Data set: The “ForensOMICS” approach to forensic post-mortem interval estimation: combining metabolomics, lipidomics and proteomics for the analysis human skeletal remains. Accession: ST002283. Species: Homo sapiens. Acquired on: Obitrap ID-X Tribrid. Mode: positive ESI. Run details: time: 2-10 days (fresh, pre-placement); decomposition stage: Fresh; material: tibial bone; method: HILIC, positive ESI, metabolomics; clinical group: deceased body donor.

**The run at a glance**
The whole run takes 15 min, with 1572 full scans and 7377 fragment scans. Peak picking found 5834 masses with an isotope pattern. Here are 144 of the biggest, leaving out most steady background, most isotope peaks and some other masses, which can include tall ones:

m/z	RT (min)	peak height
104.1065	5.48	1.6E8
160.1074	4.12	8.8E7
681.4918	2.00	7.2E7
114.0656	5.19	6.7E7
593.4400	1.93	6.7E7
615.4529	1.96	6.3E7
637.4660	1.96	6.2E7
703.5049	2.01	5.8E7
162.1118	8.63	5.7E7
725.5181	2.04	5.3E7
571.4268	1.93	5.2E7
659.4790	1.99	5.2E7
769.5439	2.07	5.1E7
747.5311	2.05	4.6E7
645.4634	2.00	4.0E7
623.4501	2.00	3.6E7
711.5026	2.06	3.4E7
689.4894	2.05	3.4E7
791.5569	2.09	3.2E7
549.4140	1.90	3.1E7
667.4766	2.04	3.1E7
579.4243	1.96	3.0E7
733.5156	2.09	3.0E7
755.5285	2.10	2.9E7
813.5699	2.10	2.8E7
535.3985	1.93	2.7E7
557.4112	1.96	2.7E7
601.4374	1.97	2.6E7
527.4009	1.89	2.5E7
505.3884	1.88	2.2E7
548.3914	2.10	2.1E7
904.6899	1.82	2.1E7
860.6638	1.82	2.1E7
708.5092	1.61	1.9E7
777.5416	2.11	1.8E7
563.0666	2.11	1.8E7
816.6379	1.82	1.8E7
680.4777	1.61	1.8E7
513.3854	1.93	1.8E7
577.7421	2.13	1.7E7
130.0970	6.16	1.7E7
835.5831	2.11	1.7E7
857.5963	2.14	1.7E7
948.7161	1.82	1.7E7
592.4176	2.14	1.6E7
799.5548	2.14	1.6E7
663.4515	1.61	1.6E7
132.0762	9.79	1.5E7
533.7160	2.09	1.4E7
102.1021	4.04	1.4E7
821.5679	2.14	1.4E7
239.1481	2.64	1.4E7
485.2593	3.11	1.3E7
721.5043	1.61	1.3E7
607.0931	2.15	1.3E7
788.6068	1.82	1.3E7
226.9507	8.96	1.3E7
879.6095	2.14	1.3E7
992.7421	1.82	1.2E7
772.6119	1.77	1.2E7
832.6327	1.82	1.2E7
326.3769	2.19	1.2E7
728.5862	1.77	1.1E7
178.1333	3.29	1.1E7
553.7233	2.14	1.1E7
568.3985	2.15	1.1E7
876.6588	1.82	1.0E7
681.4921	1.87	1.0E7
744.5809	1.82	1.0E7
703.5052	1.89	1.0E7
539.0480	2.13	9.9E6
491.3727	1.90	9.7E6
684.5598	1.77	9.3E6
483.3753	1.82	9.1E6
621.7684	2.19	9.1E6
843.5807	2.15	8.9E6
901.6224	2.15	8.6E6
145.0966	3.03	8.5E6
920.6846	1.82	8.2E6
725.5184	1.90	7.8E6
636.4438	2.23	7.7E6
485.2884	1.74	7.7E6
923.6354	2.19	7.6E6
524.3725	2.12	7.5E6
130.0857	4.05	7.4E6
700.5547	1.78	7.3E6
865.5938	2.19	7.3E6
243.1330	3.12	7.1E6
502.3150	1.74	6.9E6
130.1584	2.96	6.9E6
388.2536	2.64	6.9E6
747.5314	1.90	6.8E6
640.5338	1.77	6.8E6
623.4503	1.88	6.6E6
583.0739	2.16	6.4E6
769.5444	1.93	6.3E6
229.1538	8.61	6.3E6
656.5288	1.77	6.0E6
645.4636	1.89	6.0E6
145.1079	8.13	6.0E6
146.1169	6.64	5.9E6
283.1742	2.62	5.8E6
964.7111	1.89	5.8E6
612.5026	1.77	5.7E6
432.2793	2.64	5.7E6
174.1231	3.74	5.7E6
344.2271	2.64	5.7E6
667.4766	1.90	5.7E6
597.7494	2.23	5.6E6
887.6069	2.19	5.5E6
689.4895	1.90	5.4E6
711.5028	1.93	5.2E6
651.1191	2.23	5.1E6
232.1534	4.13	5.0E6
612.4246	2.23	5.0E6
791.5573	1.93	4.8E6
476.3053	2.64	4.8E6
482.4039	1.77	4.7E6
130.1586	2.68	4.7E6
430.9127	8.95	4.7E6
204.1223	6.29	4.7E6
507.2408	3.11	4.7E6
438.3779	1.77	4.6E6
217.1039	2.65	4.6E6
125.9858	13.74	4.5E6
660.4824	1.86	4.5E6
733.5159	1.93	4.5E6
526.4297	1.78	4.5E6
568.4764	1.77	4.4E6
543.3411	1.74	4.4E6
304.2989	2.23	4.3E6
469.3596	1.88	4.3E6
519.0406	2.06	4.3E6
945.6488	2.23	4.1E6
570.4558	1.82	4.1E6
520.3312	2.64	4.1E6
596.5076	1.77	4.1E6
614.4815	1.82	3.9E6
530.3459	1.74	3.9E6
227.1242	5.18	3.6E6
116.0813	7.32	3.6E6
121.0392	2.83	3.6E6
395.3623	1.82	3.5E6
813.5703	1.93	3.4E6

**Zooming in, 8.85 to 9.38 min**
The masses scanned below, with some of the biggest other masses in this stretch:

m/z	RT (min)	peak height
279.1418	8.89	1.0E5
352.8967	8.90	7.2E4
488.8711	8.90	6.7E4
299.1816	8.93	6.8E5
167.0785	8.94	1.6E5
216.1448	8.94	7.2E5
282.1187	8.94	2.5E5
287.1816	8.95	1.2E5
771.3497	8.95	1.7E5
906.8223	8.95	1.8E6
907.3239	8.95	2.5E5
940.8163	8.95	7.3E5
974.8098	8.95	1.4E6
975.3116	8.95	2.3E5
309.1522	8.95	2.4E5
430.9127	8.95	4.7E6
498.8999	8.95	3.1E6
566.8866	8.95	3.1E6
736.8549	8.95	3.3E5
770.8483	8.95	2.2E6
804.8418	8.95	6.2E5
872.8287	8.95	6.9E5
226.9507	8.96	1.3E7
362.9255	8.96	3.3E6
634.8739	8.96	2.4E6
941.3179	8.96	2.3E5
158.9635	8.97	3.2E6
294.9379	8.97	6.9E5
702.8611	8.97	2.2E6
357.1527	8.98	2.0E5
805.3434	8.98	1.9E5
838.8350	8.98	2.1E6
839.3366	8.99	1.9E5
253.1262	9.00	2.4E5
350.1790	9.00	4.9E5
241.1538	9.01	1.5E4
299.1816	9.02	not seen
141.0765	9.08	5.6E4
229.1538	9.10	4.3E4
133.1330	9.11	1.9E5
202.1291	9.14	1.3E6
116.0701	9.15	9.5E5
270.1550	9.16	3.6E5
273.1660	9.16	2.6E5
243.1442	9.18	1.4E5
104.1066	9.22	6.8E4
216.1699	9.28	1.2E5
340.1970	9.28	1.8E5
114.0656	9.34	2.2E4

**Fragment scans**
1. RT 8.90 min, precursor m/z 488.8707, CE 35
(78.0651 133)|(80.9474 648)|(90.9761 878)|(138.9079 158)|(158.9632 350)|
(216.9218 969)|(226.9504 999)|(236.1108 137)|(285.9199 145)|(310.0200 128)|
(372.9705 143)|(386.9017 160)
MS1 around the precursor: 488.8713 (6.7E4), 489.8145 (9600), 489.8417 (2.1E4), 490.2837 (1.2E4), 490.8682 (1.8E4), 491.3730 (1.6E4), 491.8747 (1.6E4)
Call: Reads as inorganic or metal-containing ion. (p = 0.80)

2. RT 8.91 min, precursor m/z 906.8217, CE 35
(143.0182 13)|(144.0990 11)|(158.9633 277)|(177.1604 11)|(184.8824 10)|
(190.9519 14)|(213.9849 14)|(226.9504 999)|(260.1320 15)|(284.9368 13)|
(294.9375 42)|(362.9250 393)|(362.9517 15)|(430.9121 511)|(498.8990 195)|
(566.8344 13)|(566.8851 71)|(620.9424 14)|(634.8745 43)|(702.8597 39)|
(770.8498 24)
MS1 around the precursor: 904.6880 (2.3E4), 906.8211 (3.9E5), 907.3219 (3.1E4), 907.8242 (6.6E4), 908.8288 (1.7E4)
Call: Reads as salt cluster ion. (p = 0.90)

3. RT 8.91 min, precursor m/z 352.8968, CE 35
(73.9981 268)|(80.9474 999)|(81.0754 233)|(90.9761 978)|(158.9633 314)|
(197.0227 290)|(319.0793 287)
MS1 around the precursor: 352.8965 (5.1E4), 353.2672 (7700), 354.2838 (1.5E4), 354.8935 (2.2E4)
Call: Reads as inorganic or metal-containing ion. (p = 0.80)

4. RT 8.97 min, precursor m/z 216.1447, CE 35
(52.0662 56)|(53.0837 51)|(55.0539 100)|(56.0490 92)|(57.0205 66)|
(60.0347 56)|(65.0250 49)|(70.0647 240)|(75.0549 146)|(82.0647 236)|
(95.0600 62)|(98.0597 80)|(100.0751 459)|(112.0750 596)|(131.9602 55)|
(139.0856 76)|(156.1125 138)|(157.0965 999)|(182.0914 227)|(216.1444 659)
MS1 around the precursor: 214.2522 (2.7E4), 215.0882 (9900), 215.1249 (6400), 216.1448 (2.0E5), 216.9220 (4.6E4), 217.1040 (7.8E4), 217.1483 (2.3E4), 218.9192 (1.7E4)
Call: Likely NC(=O)CNC(=O)CCCCN=C(N)N (C8H17N5O2, [M+H]+). (p = 0.70). Class: Carboxylic acids and derivatives.
Candidates for C8H17N5O2 [M+H]+, with the chance of each:
NC(=O)CNC(=O)CCCCN=C(N)N 0.70
NCC(=O)NC(C=O)CCCN=C(N)N 0.05
other 0.25
Annotated peaks:
m/z 55.0539 C4H7+
m/z 56.0490 C3H6N+
m/z 70.0647 C4H8N+
m/z 75.0549 C2H7N2O+
m/z 82.0647 C5H8N+
m/z 95.0600 C5H7N2+
m/z 98.0597 C5H8NO+
m/z 100.0751 C5H10NO+
m/z 112.0750 C6H10NO+
m/z 139.0856 C7H11N2O+ (CH7N3O lost)
m/z 156.1125 C7H14N3O+ (CH4N2O lost)
m/z 157.0965 C7H13N2O2+ from *CCCCC(=O)NCC(N)=O
m/z 216.1444 C8H18N5O2+ (precursor)

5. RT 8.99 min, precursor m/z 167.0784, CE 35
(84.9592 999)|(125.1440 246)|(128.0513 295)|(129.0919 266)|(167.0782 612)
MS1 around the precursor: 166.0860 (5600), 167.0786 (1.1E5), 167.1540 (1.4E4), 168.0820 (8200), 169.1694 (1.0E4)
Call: Reads as inorganic or metal-containing ion. A better scan would help confirm this. (p = 0.78)

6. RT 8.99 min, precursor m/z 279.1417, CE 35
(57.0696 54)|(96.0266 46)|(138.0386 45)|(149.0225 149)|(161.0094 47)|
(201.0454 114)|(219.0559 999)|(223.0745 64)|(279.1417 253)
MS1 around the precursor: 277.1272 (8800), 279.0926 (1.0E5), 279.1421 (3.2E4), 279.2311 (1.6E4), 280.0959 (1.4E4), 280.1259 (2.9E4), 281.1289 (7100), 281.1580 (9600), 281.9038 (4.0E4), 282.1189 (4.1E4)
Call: The ion is C11H20N4NaO3+. Another ion of the same compound would help confirm this. The spectrum may be mixed.

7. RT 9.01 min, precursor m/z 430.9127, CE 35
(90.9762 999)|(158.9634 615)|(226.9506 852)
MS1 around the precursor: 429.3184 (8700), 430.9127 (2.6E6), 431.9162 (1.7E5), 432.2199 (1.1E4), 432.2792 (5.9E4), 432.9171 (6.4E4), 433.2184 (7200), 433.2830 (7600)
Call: Reads as salt cluster ion. (p = 0.84)

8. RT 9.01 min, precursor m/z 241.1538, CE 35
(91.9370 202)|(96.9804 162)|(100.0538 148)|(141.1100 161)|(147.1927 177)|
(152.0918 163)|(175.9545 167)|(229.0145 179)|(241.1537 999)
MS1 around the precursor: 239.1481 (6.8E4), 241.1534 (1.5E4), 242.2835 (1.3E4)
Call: Ion formula probably C12H21N2O3+. A better scan would help confirm this. Some main peaks are unassigned, so the spectrum may be mixed.

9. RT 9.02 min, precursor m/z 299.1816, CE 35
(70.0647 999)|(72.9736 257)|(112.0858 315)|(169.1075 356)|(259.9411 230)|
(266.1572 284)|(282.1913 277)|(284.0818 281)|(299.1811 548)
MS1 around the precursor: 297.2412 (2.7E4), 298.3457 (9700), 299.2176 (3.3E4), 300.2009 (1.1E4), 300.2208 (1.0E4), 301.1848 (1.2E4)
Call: Ion C12H23N6O3+, likely [M+H]+ of C12H22N6O3; structure open. (p = 0.87). Class: Carboxylic acids and derivatives. A better scan would help confirm this.
Candidates for C12H22N6O3 [M+H]+, with the chance of each:
NC(=O)C(CCCN=C(N)N)NC(=O)CN1CCCC1=O (in silico) 0.07
NC(=O)C(CCCN=C(N)N)NC(=O)C1CCCN1C=O (in silico) 0.04
other 0.89
Annotated peaks:
m/z 70.0647 C4H8N+
m/z 112.0858 C5H10N3+
m/z 169.1075 C7H13N4O+
m/z 299.1811 C12H23N6O3+ (precursor)

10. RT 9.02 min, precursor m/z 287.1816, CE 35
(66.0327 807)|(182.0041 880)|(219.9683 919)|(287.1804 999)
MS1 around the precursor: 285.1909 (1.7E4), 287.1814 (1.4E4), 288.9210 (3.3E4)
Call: The ion is C11H23N6O3+. A better scan would help confirm this.

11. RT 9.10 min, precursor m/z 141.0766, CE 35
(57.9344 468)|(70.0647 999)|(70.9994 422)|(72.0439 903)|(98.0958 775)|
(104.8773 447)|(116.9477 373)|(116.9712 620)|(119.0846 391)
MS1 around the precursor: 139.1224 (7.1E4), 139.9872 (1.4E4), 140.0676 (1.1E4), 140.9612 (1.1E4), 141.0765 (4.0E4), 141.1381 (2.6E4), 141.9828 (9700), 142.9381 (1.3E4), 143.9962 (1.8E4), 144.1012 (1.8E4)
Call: The ion is C5H9N4O+. A better scan would help confirm this. Some main peaks are unassigned, so the spectrum may be mixed.

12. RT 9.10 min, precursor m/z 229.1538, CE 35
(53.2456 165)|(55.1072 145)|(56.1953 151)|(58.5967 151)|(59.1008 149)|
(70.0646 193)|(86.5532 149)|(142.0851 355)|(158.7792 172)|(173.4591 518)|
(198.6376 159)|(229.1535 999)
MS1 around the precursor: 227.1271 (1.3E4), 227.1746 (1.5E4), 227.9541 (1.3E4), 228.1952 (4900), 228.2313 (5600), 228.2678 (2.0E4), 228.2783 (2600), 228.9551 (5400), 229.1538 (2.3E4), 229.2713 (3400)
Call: Ion formula probably C11H21N2O3+. A better scan would help confirm this. Some main peaks are unassigned, so the spectrum may be mixed.

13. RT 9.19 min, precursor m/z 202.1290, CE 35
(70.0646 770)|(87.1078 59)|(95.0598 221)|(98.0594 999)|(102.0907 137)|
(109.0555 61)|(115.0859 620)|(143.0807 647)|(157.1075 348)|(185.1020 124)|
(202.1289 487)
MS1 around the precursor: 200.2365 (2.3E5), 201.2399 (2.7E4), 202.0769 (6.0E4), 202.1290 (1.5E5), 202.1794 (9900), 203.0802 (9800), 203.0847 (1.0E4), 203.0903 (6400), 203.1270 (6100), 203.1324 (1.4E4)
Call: Ion C7H16N5O2+, likely [M+H]+ of C7H15N5O2; structure open. (p = 0.97).
Candidates for C7H15N5O2 [M+H]+, with the chance of each:
NC(N)=NCCCC(N)C(=O)NC=O (in silico) 0.08
5-(diaminomethylideneamino)-2-formamidopentanamide, NC(=O)C(CCCN=C(N)N)NC=O (in silico) 0.07
2-(diaminomethylideneamino)-5-formamidopentanamide, NC(=O)C(CCCNC=O)N=C(N)N 0.03
other 0.82
Annotated peaks:
m/z 70.0646 C4H8N+
m/z 95.0598 C5H7N2+
m/z 98.0594 C5H8NO+
m/z 102.0907 C5H12NO+
m/z 115.0859 C5H11N2O+ (C2H5N3O lost)
m/z 143.0807 C6H11N2O2+ (CH5N3 lost)
m/z 157.1075 C6H13N4O+ (CH3NO lost)
m/z 185.1020 C7H13N4O2+ (NH3 lost)
m/z 202.1289 C7H16N5O2+ (precursor)

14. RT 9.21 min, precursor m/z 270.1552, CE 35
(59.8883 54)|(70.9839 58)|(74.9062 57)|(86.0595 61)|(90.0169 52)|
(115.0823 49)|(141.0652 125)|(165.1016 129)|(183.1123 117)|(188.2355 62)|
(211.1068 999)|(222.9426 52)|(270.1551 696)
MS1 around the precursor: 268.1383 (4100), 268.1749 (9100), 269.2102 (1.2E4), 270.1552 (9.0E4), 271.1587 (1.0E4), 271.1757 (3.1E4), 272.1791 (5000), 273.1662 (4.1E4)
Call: Ion C11H20N5O3+, likely [M+H]+ of C11H19N5O3; structure open. (p = 0.92).
Annotated peaks:
m/z 86.0595 C4H8NO+
m/z 141.0652 C6H9N2O2+
m/z 165.1016 C9H13N2O+
m/z 183.1123 C9H15N2O2+ (C2H5N3O lost)
m/z 211.1068 C10H15N2O3+ (CH5N3 lost)
m/z 270.1551 C11H20N5O3+ (precursor)

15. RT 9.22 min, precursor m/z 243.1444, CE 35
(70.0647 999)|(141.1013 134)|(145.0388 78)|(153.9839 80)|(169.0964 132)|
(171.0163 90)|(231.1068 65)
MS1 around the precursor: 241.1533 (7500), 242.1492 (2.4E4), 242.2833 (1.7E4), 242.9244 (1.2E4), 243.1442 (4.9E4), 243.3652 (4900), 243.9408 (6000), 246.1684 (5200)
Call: Ion C10H19N4O3+, likely [M+H]+ of C10H18N4O3; structure open. (p = 0.98). Class: Carboxylic acids and derivatives.
Candidates for C10H18N4O3 [M+H]+, with the chance of each:
CC(NC(=O)C1CCCN1)C(=O)NCC(N)=O (in silico) 0.23
other 0.77
Annotated peaks:
m/z 70.0647 C4H8N+
m/z 141.1013 C7H13N2O+
m/z 169.0964 C8H13N2O2+ (C2H6N2O lost)

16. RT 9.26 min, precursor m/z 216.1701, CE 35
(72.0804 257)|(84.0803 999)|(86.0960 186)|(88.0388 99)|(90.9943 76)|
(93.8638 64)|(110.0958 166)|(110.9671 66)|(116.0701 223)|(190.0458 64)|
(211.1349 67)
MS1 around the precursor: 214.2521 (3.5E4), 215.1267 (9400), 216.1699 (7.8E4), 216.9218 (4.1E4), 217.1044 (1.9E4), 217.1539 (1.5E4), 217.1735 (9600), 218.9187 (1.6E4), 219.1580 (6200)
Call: Ion C10H22N3O2+, likely [M+H]+ of C10H21N3O2; structure open. (p = 0.82).
Annotated peaks:
m/z 72.0804 C4H10N+
m/z 84.0803 C5H10N+
m/z 86.0960 C5H12N+
m/z 88.0388 C3H6NO2+
m/z 110.0958 C7H12N+
m/z 116.0701 C5H10NO2+

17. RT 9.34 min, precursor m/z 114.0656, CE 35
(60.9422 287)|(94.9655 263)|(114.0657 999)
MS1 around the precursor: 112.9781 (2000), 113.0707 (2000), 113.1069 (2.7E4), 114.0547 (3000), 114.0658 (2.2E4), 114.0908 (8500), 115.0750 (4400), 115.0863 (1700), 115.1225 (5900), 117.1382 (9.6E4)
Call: Ion formula probably C4H8N3O+. A better scan would help confirm this.

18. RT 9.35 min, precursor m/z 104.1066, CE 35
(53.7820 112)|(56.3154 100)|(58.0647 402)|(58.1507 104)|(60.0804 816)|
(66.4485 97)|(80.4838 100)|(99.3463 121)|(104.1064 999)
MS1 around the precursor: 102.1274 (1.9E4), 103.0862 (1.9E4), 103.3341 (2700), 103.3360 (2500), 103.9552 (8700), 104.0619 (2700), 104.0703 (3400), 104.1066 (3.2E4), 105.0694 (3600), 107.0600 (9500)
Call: The ion is C5H14NO+. May be an in-source fragment. (p = 1.00).
Annotated peaks:
m/z 58.0647 C3H8N+ (C2H6O lost)
m/z 60.0804 C3H10N+ (C2H4O lost)
m/z 104.1064 C5H14NO+ (precursor)

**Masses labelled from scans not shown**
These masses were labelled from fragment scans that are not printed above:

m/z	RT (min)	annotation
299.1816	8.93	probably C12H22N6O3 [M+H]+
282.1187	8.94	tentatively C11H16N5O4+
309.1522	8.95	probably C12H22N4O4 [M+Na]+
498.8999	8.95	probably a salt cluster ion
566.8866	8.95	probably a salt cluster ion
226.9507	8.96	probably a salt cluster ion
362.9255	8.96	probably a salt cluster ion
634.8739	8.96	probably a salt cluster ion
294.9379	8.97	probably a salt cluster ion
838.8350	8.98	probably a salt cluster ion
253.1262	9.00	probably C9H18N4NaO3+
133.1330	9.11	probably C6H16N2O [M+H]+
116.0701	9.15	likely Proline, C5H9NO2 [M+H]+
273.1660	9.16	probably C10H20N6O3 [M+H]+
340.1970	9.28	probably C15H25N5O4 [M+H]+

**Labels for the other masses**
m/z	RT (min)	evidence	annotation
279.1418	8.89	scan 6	probably C11H20N4NaO3+ (the spectrum may be mixed)
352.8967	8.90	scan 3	probably an inorganic or metal-containing ion
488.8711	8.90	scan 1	probably an inorganic or metal-containing ion
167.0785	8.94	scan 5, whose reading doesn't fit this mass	unassigned
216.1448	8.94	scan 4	likely NC(=O)CNC(=O)CCCCN=C(N)N, C8H17N5O2 [M+H]+
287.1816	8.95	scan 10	probably C11H23N6O3+
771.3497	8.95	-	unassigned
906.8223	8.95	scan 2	probably a salt cluster ion
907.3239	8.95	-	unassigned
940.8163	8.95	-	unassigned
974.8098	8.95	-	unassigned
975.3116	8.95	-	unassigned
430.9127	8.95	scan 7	probably a salt cluster ion
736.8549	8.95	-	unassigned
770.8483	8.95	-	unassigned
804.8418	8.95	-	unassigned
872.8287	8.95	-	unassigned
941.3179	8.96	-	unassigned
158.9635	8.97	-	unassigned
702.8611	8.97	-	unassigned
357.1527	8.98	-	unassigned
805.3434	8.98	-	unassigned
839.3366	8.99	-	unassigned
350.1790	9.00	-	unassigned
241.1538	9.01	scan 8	tentatively C12H21N2O3+ (the spectrum may be mixed)
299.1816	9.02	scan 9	probably C12H22N6O3 [M+H]+ (not in the survey scan, so doubtful)
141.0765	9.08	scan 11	probably C5H9N4O+ (the spectrum may be mixed)
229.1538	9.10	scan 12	tentatively C11H21N2O3+ (the spectrum may be mixed)
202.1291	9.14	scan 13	probably C7H15N5O2 [M+H]+
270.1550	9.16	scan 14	probably C11H19N5O3 [M+H]+
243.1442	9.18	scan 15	probably C10H18N4O3 [M+H]+
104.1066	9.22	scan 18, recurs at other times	C5H14NO+ (perhaps background, or a peak's tail)
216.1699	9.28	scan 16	probably C10H21N3O2 [M+H]+
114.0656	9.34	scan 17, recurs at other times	tentatively C4H8N3O+ (perhaps background, or a peak's tail)